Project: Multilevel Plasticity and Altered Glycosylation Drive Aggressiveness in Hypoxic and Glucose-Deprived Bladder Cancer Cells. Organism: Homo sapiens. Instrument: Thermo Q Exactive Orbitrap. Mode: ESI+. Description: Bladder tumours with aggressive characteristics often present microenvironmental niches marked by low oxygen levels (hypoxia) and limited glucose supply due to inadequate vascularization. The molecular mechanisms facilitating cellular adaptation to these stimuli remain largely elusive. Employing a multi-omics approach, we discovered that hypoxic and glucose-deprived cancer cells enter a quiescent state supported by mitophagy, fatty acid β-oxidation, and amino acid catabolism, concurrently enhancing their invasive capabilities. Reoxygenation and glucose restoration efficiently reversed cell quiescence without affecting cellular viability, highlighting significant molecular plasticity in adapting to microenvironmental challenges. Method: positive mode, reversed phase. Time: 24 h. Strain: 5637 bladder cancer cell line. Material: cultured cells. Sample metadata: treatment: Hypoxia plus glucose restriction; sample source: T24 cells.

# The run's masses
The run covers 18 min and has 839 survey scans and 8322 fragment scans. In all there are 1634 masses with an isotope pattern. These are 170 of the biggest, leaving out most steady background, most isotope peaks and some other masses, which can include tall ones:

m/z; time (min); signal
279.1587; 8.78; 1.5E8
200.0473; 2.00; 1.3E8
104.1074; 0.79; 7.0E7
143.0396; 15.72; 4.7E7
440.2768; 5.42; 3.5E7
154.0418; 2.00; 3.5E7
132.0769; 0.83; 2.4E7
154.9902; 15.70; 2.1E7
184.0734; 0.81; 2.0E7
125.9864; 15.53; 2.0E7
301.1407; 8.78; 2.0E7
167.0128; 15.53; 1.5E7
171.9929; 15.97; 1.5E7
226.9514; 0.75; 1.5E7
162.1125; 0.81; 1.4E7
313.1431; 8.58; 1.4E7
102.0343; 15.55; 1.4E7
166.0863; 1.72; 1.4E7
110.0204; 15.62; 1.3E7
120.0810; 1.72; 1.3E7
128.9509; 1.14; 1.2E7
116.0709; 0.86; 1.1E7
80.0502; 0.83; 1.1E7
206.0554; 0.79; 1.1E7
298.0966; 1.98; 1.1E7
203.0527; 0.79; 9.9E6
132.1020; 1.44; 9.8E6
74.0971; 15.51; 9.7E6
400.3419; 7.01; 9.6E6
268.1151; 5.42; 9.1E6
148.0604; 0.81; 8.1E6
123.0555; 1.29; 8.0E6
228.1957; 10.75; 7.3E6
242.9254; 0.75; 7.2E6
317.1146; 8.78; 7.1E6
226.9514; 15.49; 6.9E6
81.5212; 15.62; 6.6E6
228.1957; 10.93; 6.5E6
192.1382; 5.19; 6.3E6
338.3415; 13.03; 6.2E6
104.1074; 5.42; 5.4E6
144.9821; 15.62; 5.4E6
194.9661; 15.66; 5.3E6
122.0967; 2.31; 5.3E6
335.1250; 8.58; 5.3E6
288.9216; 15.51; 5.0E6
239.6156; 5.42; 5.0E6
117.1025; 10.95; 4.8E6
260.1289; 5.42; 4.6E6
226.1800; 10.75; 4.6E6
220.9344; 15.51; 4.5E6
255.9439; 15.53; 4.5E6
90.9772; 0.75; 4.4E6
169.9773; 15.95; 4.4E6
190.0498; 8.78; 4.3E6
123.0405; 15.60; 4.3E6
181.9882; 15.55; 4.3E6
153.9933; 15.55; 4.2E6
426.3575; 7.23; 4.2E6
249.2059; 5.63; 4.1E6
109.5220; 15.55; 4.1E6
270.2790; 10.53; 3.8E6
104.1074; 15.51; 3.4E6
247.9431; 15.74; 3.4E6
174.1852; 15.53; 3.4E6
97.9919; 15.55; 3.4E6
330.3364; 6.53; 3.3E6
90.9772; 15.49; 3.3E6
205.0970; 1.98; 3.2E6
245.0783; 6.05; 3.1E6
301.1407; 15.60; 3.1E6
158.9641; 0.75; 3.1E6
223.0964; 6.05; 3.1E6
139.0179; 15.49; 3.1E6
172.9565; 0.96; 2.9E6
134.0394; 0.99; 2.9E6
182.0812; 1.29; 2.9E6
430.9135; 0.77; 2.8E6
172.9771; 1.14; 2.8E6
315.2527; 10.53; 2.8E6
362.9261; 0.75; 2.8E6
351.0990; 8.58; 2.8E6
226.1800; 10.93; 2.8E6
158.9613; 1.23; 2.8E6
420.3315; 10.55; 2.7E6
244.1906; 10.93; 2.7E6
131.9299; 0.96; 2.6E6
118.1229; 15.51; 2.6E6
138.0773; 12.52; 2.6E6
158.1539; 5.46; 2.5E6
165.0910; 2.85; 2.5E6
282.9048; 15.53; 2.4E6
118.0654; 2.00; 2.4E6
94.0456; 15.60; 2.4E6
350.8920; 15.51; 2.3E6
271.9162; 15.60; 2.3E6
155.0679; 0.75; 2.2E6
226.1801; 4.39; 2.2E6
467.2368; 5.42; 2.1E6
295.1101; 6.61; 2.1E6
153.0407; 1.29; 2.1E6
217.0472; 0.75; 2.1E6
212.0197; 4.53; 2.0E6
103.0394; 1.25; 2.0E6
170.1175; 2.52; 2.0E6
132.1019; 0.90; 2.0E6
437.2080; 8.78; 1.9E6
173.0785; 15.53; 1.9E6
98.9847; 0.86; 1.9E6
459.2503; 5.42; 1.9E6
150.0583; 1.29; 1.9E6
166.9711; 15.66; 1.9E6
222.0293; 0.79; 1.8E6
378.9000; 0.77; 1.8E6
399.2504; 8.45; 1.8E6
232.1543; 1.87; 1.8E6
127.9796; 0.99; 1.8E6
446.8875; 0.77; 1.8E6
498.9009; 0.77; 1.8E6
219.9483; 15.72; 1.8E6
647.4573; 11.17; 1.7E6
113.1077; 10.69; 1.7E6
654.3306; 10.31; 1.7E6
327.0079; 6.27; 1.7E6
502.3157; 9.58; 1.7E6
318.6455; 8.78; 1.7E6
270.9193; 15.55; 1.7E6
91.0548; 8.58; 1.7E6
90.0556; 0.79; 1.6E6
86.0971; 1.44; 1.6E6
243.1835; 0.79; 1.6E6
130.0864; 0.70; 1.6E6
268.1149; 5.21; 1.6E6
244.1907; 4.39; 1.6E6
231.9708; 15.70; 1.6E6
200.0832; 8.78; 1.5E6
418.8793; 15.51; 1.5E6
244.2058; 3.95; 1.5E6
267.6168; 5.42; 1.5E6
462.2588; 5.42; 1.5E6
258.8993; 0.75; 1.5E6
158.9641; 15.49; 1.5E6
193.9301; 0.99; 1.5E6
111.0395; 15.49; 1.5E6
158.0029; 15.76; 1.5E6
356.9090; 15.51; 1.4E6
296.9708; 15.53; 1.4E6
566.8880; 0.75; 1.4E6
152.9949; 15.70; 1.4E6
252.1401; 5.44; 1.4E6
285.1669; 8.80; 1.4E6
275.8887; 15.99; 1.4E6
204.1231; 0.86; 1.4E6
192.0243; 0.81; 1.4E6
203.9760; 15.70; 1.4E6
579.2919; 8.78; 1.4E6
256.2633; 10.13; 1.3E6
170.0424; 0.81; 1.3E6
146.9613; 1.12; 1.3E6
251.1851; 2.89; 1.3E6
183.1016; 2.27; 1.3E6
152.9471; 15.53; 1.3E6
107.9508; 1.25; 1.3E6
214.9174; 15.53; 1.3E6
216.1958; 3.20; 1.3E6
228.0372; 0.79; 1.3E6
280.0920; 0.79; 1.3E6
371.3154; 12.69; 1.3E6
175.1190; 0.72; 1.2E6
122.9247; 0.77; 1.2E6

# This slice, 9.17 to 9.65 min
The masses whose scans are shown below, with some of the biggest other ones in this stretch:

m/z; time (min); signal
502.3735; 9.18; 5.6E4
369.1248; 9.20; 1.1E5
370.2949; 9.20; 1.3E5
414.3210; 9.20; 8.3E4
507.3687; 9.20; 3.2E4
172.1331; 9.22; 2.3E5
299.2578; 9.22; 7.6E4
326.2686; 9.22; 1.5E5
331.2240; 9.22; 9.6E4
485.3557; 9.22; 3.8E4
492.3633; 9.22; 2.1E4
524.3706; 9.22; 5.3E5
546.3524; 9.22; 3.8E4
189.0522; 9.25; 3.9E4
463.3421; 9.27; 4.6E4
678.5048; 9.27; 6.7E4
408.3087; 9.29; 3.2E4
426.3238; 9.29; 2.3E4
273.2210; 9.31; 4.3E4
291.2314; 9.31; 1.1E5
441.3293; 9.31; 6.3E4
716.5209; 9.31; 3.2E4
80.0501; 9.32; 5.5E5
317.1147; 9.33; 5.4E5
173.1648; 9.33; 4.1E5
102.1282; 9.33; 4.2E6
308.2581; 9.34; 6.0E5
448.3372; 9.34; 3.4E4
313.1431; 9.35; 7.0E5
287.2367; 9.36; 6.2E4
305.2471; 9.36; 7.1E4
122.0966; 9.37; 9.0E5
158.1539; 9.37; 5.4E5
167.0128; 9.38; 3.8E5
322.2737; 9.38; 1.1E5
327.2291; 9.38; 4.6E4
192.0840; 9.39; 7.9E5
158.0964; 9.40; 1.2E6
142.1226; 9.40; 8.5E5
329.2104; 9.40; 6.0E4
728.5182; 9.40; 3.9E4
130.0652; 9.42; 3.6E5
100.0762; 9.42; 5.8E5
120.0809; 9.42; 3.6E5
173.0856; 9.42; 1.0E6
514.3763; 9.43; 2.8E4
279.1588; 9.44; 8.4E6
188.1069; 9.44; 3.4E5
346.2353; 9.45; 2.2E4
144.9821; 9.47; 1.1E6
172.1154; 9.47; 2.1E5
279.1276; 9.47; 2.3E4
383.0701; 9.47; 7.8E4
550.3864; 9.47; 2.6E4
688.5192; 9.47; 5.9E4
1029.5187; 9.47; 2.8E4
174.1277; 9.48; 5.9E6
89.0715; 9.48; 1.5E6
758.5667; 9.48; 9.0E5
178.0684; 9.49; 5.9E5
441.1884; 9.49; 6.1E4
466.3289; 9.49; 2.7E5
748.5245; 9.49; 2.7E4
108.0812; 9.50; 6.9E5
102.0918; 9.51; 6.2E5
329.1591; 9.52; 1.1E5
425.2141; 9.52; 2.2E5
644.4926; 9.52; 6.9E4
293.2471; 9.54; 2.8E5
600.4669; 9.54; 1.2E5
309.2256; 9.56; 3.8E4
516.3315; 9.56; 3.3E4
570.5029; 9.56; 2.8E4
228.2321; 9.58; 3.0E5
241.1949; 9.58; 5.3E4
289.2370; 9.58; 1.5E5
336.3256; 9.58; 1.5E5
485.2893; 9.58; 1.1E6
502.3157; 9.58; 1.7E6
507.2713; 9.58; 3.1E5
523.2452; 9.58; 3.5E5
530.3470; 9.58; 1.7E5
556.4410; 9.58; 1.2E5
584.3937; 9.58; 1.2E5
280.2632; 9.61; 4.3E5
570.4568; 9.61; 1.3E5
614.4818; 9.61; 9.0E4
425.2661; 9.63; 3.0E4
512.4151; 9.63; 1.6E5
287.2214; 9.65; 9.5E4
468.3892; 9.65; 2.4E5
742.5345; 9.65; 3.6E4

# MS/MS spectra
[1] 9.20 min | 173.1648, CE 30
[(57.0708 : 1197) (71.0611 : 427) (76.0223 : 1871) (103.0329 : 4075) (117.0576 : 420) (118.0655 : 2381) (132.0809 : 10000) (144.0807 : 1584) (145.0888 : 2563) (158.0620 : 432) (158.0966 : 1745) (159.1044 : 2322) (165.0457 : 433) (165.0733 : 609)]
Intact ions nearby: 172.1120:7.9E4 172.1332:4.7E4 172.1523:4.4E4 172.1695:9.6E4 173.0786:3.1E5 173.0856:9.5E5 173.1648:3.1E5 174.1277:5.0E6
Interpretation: Low-mass fragments fit 57.0708 C4H9+. No confident formula. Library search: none. The spectrum may be mixed.

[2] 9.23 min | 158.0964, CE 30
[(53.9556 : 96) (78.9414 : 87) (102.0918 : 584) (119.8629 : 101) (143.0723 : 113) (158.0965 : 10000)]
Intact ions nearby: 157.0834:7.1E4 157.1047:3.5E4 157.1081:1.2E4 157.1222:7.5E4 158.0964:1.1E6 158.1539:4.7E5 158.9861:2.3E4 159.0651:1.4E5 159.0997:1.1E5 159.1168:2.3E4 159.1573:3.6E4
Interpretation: Ion formula probably C11H12N+. This scan alone may not settle the call.

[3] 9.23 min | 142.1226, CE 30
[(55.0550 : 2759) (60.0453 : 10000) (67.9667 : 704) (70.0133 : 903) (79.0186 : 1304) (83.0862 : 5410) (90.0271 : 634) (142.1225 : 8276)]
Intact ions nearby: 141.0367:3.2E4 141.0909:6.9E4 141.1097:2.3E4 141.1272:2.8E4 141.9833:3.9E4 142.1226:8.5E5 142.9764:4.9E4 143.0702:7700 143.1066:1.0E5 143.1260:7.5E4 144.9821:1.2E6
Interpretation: Likely formula C8H15NO ([M+H]+, ion C8H16NO+).
Fragment ions: m/z 55.0550 C4H7+ (loss of C4H9NO); m/z 60.0453 C2H6NO+ (loss of C6H10); m/z 83.0862 C6H11+ (loss of C2H5NO); m/z 142.1225 precursor
Possible structures for C8H15NO [M+H]+ (probability): N-Cyclohexylacetamide, CC(=O)NC1CCCCC1 (47%); something else (53%)

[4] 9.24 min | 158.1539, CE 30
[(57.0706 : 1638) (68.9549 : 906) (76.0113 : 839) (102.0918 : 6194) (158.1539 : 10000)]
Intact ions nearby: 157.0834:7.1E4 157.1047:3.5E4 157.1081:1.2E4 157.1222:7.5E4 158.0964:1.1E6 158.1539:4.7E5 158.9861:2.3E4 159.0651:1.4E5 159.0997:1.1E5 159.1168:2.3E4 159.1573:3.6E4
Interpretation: Likely formula C9H19NO ([M+H]+, ion C9H20NO+). The spectrum may be mixed.
Fragment ions: m/z 57.0706 C4H9+ (loss of C5H11NO); m/z 102.0918 C5H12NO+ (loss of C4H8); m/z 158.1539 precursor

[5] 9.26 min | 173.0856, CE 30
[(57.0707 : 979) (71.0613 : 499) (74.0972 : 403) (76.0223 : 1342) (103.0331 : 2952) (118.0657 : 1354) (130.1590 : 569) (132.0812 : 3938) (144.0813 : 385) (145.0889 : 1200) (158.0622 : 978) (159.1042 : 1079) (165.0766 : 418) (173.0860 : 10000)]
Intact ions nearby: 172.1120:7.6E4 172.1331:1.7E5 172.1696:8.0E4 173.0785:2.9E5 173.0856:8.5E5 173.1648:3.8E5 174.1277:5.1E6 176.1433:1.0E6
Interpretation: Ion formula probably C6H13N4S+.

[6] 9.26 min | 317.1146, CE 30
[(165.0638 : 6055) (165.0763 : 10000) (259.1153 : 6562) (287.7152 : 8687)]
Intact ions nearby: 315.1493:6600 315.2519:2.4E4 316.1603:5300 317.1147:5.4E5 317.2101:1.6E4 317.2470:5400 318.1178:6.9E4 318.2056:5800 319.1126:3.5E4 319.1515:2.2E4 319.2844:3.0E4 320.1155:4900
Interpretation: Composition C16H22KO4+; not identified further. This ion alone may not settle the call. Much of the strong signal is not assigned to this ion.

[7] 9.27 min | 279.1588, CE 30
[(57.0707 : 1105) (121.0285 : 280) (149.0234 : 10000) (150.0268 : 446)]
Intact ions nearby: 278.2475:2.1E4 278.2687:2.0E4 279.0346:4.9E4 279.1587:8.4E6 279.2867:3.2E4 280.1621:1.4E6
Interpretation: [M+H]+ of C16H22O4; a weak lead is Dibutyl phthalate, CCCCOC(=O)c1ccccc1C(=O)OCCCC or something close to it.
Fragment ions: m/z 57.0707 C4H9+; m/z 149.0234 C8H5O3+ (loss of C8H18O)

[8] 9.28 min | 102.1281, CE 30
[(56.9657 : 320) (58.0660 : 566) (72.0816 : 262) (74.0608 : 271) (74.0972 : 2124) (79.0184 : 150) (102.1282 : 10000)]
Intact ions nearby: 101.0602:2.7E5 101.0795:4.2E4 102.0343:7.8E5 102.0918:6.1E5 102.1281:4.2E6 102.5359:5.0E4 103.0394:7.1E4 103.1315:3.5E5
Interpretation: [M+H]+ of C6H15N, probably Triethylamine, CCN(CC)CC.
Fragment ions: m/z 58.0660 C3H8N+ (loss of C3H8); m/z 72.0816 C4H10N+ (loss of C2H6); m/z 74.0972 C4H12N+ (loss of C2H4); m/z 102.1282 precursor
Possible structures for C6H15N [M+H]+ (probability): Triethylamine, CCN(CC)CC (75%); something else (25%)

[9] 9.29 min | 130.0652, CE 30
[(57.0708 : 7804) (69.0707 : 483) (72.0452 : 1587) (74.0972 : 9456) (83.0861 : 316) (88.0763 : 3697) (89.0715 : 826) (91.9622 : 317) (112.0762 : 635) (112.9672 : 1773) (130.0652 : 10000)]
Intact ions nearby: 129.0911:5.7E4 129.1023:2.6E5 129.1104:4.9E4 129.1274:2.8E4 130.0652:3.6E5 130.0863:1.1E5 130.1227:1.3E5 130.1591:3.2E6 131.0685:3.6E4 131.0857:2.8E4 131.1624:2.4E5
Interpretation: Low-mass fragments fit 69.0707 C5H9+, 57.0708 C4H9+. No confident formula. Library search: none. The spectrum may be mixed.

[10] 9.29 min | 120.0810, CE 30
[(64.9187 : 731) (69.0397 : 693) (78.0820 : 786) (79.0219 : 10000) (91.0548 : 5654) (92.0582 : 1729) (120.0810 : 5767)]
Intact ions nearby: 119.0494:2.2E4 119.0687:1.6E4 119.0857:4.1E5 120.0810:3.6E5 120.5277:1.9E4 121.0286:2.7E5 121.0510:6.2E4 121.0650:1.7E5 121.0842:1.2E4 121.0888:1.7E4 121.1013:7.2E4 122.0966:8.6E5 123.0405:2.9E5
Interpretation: Ion formula probably C8H10N+. This scan alone may not settle the call. Much of the strong signal is not assigned to this ion.

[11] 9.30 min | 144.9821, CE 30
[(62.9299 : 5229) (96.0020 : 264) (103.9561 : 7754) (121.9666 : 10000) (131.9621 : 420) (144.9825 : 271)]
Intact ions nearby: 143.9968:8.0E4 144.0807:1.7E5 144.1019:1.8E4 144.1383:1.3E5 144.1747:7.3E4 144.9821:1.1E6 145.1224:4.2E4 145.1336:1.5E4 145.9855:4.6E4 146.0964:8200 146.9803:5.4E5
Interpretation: Reads as inorganic or metal-containing ion.

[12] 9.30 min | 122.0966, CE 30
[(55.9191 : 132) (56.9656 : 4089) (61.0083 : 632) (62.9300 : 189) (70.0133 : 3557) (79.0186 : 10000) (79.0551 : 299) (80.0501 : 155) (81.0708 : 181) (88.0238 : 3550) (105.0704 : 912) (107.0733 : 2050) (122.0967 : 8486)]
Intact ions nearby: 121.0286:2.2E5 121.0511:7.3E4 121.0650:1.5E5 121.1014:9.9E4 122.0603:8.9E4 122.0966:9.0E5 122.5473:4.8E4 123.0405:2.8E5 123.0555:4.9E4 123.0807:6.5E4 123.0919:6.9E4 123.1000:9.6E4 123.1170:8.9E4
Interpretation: Likely formula C8H11N ([M+H]+, ion C8H12N+). Much of the strong signal is not assigned to this ion.

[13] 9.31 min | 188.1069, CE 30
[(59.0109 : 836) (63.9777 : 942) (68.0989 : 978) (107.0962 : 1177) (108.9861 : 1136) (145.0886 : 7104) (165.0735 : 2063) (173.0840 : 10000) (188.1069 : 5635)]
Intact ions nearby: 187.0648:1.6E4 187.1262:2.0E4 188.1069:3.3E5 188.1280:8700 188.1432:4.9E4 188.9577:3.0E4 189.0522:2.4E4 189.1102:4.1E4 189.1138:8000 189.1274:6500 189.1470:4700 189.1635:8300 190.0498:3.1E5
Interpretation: Ion formula probably C12H14NO+.
Fragment ions: m/z 145.0886 C10H11N+•; m/z 173.0840 C11H11NO+•; m/z 188.1069 precursor
Possible structures for C12H13NO [M+H]+ (probability): 7-methoxy-1,4-dimethylisoquinoline, COc1ccc2c(C)cnc(C)c2c1 (5%); 2-ethyl-7-methoxyquinoline, CCc1ccc2ccc(OC)cc2n1 (3%); 6-methoxy-4,8-dimethylquinoline, COc1cc(C)c2nccc(C)c2c1 (in silico) (3%); something else (89%)

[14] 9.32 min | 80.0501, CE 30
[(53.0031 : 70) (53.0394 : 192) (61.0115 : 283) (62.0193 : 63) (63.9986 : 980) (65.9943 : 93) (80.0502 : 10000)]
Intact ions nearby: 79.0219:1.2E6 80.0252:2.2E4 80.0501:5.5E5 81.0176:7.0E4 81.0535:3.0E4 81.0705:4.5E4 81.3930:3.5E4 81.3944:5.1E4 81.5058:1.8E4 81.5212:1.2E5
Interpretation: Neutral losses: HCN to 53.0394. Low-mass fragments fit 53.0394 C4H5+. No confident formula. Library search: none.

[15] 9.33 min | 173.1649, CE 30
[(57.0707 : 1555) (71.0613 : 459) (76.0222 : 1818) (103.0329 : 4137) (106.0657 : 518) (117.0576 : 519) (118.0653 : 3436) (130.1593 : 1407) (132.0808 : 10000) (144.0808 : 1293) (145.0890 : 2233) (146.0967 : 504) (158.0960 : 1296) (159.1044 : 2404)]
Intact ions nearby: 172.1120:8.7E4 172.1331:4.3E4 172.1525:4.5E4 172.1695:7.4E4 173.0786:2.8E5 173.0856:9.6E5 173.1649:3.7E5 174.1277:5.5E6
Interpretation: Low-mass fragments fit 130.1593 C8H20N+, 57.0707 C4H9+. No confident formula. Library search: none. The spectrum may be mixed.

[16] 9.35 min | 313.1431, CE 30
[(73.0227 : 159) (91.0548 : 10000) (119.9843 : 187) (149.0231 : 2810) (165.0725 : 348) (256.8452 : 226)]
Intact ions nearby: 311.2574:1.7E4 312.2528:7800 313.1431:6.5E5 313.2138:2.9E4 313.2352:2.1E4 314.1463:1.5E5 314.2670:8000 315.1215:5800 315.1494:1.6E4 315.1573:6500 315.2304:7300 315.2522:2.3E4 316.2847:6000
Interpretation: [M+H]+ of C19H20O4; a weak lead is Benzyl butyl phthalate, CCCCOC(=O)c1ccccc1C(=O)OCc1ccccc1 or something close to it.
Fragment ions: m/z 91.0548 C7H7+; m/z 149.0231 C8H5O3+ (loss of C11H16O)

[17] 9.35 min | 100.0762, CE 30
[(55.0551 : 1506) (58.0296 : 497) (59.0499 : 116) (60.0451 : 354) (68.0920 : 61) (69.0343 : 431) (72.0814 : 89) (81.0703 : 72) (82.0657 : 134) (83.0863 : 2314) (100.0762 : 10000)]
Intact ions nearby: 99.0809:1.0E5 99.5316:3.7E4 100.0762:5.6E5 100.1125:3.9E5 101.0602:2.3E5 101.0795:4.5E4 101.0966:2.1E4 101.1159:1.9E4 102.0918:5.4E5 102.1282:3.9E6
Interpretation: Ion formula probably C5H10NO+.
Fragment ions: m/z 55.0551 C4H7+ (loss of CH3NO); m/z 58.0296 C2H4NO+ (loss of C3H6); m/z 59.0499 C3H7O+ (loss of C2H3N); m/z 60.0451 C2H6NO+ (loss of C3H4); m/z 69.0343 C4H5O+ (loss of CH5N); m/z 82.0657 C5H8N+ (loss of H2O); m/z 100.0762 precursor
Possible structures for C5H9NO [M+H]+ (probability): alpha-Valerolactam, CCCC1NC1=O (10%); something else (90%)

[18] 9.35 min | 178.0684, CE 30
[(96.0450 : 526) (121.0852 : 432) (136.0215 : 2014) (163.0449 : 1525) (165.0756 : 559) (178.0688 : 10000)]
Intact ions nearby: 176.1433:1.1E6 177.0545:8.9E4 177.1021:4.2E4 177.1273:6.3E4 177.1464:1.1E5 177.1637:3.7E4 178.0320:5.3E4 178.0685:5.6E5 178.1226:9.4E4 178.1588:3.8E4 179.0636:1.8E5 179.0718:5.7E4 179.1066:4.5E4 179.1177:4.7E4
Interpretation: Composition C10H12NS+; not identified further. This scan alone may not settle the call.
Fragment ions: m/z 136.0215 C7H6NS+ (loss of C3H6); m/z 163.0449 C9H9NS+•; m/z 178.0688 precursor

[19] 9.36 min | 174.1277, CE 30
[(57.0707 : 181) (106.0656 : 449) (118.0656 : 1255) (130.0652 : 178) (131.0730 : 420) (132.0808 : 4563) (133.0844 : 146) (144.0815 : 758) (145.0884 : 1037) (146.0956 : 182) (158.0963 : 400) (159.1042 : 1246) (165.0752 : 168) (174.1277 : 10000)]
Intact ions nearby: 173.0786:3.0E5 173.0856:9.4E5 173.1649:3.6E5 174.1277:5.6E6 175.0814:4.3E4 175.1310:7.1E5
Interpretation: [M+H]+ of C12H15N, probably 2,2,4-Trimethyl-1,2-dihydroquinoline, CC1=CC(C)(C)Nc2ccccc21.
Fragment ions: m/z 106.0656 C7H8N+ (loss of C5H8); m/z 118.0656 C8H8N+ (loss of C4H8); m/z 132.0808 C9H10N+ (loss of C3H6); m/z 144.0815 C10H10N+ (loss of C2H6); m/z 145.0884 C10H11N+•; m/z 158.0963 C11H12N+ (loss of CH4); m/z 159.1042 C11H13N+•; m/z 174.1277 precursor
Possible structures for C12H15N [M+H]+ (probability): 2,2,4-Trimethyl-1,2-dihydroquinoline, CC1=CC(C)(C)Nc2ccccc21 (88%); something else (12%)

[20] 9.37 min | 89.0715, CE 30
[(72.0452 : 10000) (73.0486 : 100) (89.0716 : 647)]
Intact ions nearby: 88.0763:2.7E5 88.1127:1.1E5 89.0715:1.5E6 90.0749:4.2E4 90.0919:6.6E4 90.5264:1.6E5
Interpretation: Likely formula C3H8N2O ([M+H]+, ion C3H9N2O+).
Fragment ions: m/z 72.0452 C3H6NO+ (loss of NH3); m/z 89.0716 precursor
Possible structures for C3H8N2O [M+H]+ (probability): 1,1-Dimethylurea, CN(C)C(N)=O (7%); beta-alaninamide, NCCC(N)=O (7%); something else (86%)

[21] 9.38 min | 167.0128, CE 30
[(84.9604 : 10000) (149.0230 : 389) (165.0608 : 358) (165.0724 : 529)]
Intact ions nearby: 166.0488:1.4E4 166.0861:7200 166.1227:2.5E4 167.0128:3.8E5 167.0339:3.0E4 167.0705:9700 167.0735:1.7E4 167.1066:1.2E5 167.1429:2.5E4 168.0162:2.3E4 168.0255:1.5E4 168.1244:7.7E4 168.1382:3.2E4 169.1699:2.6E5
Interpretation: Reads as inorganic or metal-containing ion.

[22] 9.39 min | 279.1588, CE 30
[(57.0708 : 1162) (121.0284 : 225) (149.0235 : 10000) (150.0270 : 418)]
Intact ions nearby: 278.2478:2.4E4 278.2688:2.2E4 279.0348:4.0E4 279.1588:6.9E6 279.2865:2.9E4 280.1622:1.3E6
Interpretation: [M+H]+ of C16H22O4; a weak lead is Dibutyl phthalate, CCCCOC(=O)c1ccccc1C(=O)OCCCC or something close to it.
Fragment ions: m/z 57.0708 C4H9+; m/z 149.0235 C8H5O3+ (loss of C8H18O)

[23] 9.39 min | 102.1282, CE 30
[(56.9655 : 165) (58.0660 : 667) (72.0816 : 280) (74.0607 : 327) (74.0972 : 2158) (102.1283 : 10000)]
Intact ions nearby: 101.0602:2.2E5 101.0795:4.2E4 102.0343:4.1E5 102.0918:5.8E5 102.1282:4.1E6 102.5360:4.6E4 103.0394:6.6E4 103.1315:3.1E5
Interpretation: [M+H]+ of C6H15N, probably Triethylamine, CCN(CC)CC.
Fragment ions: m/z 58.0660 C3H8N+ (loss of C3H8); m/z 72.0816 C4H10N+ (loss of C2H6); m/z 74.0972 C4H12N+ (loss of C2H4); m/z 102.1283 precursor
Possible structures for C6H15N [M+H]+ (probability): Triethylamine, CCN(CC)CC (76%); something else (24%)

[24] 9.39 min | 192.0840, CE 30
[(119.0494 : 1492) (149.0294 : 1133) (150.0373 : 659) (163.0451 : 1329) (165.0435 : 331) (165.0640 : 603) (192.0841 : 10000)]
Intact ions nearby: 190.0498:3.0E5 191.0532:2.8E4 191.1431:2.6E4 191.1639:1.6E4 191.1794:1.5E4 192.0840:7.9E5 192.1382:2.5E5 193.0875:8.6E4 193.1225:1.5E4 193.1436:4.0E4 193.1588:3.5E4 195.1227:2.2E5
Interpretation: Composition C11H14NS+; not identified further.
Fragment ions: m/z 149.0294 C8H7NS+•; m/z 150.0373 C8H8NS+ (loss of C3H6); m/z 163.0451 C9H9NS+•; m/z 192.0841 precursor

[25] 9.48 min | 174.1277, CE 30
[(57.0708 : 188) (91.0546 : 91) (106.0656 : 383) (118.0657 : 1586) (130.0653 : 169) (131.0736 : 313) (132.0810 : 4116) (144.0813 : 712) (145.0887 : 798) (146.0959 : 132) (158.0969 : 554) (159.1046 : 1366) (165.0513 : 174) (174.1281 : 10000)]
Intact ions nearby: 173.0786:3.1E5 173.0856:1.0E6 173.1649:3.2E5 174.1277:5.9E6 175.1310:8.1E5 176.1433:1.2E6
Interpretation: 2,2,4-Trimethyl-1,2-dihydroquinoline, C12H15N, [M+H]+, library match (level 2). SMILES CC1=CC(C)(C)Nc2ccccc21 A positional isomer or stereoisomer could give the same spectrum.
Fragment ions: m/z 118.0657 C8H8N+ (loss of C4H8); m/z 132.0810 C9H10N+ (loss of C3H6); m/z 144.0813 C10H10N+ (loss of C2H6); m/z 145.0887 C10H11N+•; m/z 158.0969 C11H12N+ (loss of CH4); m/z 159.1046 C11H13N+•; m/z 174.1281 precursor

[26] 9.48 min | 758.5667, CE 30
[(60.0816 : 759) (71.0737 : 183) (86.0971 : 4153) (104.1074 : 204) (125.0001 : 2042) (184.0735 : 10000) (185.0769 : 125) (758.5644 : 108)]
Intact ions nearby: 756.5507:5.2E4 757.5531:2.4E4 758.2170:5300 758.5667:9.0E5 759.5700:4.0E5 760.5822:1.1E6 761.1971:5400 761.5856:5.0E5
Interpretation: PC 34:2, C42H80NO8P, [M+H]+; phosphatidylcholine by its class-specific fragments.
Fragment ions: m/z 60.0816 C3H10N+; m/z 86.0971 C5H12N+; m/z 125.0001 C2H6O4P+; m/z 184.0735 C5H15NO4P+; m/z 758.5644 precursor

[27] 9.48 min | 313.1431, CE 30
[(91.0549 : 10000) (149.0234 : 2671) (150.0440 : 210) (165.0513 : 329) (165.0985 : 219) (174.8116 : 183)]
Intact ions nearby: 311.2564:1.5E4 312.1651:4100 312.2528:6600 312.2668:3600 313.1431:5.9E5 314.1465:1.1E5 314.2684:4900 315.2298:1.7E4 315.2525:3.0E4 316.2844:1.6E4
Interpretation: Benzyl butyl phthalate, CCCCOC(=O)c1ccccc1C(=O)OCc1ccccc1 or a close isomer (C19H20O4, [M+H]+). Likely class: Benzene and substituted derivatives.
Fragment ions: m/z 91.0549 C7H7+; m/z 149.0234 C8H5O3+ (loss of C11H16O)

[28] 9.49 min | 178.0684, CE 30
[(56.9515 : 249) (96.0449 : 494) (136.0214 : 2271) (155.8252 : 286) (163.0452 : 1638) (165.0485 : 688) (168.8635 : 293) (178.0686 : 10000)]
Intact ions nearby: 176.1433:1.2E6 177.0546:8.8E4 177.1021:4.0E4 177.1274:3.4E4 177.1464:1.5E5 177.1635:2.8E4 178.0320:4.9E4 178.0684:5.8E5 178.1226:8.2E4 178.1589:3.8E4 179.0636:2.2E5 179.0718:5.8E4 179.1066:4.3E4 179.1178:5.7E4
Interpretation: Composition C10H12NS+; not identified further.
Fragment ions: m/z 136.0214 C7H6NS+ (loss of C3H6); m/z 163.0452 C9H9NS+•; m/z 178.0686 precursor

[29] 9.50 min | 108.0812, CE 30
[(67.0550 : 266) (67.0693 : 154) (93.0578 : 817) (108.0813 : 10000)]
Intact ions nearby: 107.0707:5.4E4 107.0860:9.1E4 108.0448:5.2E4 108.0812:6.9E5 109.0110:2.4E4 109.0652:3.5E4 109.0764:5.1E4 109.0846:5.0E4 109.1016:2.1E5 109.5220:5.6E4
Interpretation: Composition C7H10N+; not identified further.
Fragment ions: m/z 67.0550 C5H7+ (loss of C2H3N); m/z 93.0578 C6H7N+•; m/z 108.0813 precursor

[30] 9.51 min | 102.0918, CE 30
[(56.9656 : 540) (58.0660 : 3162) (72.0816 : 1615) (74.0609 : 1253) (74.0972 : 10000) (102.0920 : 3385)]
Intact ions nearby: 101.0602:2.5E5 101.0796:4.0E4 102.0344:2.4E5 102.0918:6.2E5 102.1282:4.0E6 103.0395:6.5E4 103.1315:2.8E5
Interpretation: Composition C5H12NO+; not identified further.
Fragment ions: m/z 58.0660 C3H8N+ (loss of C2H4O); m/z 72.0816 C4H10N+ (loss of CH2O); m/z 74.0609 C3H8NO+ (loss of C2H4); m/z 74.0972 C4H12N+ (loss of CO); m/z 102.0920 precursor

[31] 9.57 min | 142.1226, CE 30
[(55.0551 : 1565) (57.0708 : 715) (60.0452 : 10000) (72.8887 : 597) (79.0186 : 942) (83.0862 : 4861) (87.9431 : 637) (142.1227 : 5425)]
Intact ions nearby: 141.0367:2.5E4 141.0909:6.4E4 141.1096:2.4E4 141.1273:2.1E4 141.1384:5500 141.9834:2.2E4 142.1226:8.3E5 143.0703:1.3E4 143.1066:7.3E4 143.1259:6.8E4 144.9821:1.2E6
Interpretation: Composition C8H16NO+; not identified further.
Fragment ions: m/z 55.0551 C4H7+ (loss of C4H9NO); m/z 57.0708 C4H9+ (loss of C4H7NO); m/z 60.0452 C2H6NO+ (loss of C6H10); m/z 83.0862 C6H11+ (loss of C2H5NO); m/z 142.1227 precursor

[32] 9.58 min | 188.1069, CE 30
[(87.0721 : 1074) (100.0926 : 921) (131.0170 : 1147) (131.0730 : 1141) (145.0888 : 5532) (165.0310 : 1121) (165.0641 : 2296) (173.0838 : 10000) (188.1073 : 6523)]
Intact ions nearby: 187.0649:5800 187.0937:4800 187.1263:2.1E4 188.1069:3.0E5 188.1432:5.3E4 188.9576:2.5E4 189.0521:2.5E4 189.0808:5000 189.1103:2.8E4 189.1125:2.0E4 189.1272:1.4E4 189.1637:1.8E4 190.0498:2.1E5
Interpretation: Composition C12H14NO+; not identified further.
Fragment ions: m/z 131.0730 C9H9N+•; m/z 145.0888 C10H11N+•; m/z 173.0838 C11H11NO+•; m/z 188.1073 precursor

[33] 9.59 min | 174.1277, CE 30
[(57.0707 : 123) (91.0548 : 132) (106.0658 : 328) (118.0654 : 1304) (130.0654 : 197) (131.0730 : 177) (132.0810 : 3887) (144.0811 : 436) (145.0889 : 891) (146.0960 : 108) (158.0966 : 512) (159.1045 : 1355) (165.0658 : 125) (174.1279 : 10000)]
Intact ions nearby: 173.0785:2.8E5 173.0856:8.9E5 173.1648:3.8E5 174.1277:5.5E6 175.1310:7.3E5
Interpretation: C12H15N, seen as [M+H]+. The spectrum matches 2,2,4-Trimethyl-1,2-dihydroquinoline, CC1=CC(C)(C)Nc2ccccc21 (MSI level 2).
Fragment ions: m/z 118.0654 C8H8N+ (loss of C4H8); m/z 132.0810 C9H10N+ (loss of C3H6); m/z 144.0811 C10H10N+ (loss of C2H6); m/z 145.0889 C10H11N+•; m/z 158.0966 C11H12N+ (loss of CH4); m/z 159.1045 C11H13N+•; m/z 174.1279 precursor

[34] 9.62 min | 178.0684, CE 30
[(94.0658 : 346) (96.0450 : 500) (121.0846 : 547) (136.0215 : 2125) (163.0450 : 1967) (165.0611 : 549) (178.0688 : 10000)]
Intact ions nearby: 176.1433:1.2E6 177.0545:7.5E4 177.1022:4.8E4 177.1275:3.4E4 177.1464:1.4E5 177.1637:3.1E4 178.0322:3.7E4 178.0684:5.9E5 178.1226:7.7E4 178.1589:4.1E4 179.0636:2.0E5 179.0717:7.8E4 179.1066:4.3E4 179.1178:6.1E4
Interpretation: Composition C10H12NS+; not identified further.
Fragment ions: m/z 94.0658 C6H8N+ (loss of C4H4S); m/z 136.0215 C7H6NS+ (loss of C3H6); m/z 163.0450 C9H9NS+•; m/z 165.0611 C9H11NS+•; m/z 178.0688 precursor

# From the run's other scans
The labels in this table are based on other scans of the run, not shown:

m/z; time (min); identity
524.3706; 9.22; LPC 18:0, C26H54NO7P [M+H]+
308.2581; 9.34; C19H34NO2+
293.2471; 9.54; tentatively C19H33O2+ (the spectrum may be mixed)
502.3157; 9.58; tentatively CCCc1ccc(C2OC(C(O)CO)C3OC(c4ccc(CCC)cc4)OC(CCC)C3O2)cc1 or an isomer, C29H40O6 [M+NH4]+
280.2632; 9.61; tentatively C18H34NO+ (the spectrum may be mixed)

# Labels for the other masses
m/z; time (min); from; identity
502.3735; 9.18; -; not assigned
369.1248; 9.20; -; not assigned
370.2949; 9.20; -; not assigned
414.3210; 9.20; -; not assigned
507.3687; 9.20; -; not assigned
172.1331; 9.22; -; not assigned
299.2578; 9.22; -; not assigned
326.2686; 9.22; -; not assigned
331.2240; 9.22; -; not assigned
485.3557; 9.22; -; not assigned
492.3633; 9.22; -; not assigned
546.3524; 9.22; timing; probably [M+Na]+ of the molecule that gives 524.3706 (LPC 18:0)
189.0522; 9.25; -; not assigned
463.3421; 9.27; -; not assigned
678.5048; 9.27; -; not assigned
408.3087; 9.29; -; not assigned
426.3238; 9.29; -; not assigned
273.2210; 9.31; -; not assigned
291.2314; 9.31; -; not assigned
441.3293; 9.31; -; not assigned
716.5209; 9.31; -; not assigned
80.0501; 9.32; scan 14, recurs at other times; not assigned (perhaps background, or a peak's tail)
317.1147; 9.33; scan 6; probably C16H22KO4+ (the spectrum may be mixed)
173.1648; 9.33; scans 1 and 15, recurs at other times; not assigned (perhaps background, or a peak's tail)
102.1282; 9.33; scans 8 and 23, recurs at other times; likely Triethylamine, C6H15N [M+H]+, usually a lab contaminant (perhaps background, or a peak's tail)
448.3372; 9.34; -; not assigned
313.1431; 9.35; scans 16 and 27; Benzyl butyl phthalate or an isomer, C19H20O4 [M+H]+, usually a lab contaminant
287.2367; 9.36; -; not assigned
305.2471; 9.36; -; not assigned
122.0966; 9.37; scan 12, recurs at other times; probably C8H11N [M+H]+ (the spectrum may be mixed) (perhaps background, or a peak's tail)
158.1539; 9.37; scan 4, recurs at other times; probably C9H19NO [M+H]+ (the spectrum may be mixed) (perhaps background, or a peak's tail)
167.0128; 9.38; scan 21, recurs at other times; probably an inorganic or metal-containing ion (perhaps background, or a peak's tail)
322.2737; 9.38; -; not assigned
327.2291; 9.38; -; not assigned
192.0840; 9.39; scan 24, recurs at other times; C11H14NS+ (perhaps background, or a peak's tail)
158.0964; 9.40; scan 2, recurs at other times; tentatively C11H12N+ (perhaps background, or a peak's tail)
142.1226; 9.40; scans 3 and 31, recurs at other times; probably C8H15NO [M+H]+ (perhaps background, or a peak's tail)
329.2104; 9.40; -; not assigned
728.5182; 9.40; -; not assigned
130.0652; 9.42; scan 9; not assigned
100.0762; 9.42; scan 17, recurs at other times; tentatively C5H10NO+ (perhaps background, or a peak's tail)
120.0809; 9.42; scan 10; tentatively C8H10N+ (the spectrum may be mixed)
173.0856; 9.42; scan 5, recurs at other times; tentatively C6H13N4S+ (perhaps background, or a peak's tail)
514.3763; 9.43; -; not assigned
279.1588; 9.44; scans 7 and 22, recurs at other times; tentatively Dibutyl phthalate or an isomer, C16H22O4 [M+H]+, usually a lab contaminant (perhaps background, or a peak's tail)
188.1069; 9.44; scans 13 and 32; tentatively C12H14NO+
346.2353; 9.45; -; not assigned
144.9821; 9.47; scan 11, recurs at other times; probably an inorganic or metal-containing ion (perhaps background, or a peak's tail)
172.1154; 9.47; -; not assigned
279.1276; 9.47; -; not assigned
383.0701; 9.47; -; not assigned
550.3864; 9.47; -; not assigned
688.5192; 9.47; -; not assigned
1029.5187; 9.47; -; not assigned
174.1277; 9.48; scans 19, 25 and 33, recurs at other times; likely 2,2,4-Trimethyl-1,2-dihydroquinoline, C12H15N [M+H]+, usually a lab contaminant (perhaps background, or a peak's tail)
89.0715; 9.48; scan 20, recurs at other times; probably C3H8N2O [M+H]+ (perhaps background, or a peak's tail)
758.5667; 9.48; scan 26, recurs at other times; PC 34:2, C42H80NO8P [M+H]+ (perhaps background, or a peak's tail)
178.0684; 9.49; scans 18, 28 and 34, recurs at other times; probably C10H12NS+ (perhaps background, or a peak's tail)
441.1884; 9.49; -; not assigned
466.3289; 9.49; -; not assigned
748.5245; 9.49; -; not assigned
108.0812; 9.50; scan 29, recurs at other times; C7H10N+ (perhaps background, or a peak's tail)
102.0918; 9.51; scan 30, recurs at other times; C5H12NO+ (perhaps background, or a peak's tail)
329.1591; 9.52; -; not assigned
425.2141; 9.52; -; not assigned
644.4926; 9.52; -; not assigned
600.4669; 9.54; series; probably a PEG-type polymer or detergent, one of a series with steps of C2H4O
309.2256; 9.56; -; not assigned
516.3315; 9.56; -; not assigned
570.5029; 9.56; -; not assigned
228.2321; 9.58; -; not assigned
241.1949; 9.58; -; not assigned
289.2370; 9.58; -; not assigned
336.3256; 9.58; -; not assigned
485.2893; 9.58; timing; probably [M+H]+ of the molecule that gives 502.3157 (C29H40O6)
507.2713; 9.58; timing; probably [M+Na]+ of the molecule that gives 502.3157 (C29H40O6)
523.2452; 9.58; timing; probably [M+K]+ of the molecule that gives 502.3157 (C29H40O6)
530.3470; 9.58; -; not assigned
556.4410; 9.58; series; probably a PEG-type polymer or detergent, one of a series with steps of C2H4O
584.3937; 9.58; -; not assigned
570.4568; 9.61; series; probably a PEG-type polymer or detergent, one of a series with steps of C2H4O
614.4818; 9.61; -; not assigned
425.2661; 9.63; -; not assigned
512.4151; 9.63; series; probably a PEG-type polymer or detergent, one of a series with steps of C2H4O
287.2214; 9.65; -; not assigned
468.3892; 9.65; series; probably a PEG-type polymer or detergent, one of a series with steps of C2H4O
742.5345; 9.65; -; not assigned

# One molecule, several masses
- At 9.22 min, 2 masses probably come from one molecule, LPC 18:0 (C26H54NO7P): 524.3706 [M+H]+ and 546.3524 [M+Na]+.
- At 9.58 min, 4 masses probably come from one molecule, tentatively CCCc1ccc(C2OC(C(O)CO)C3OC(c4ccc(CCC)cc4)OC(CCC)C3O2)cc1 or an isomer (C29H40O6): 502.3157 [M+NH4]+, 485.2893 [M+H]+, 507.2713 [M+Na]+ and 523.2452 [M+K]+.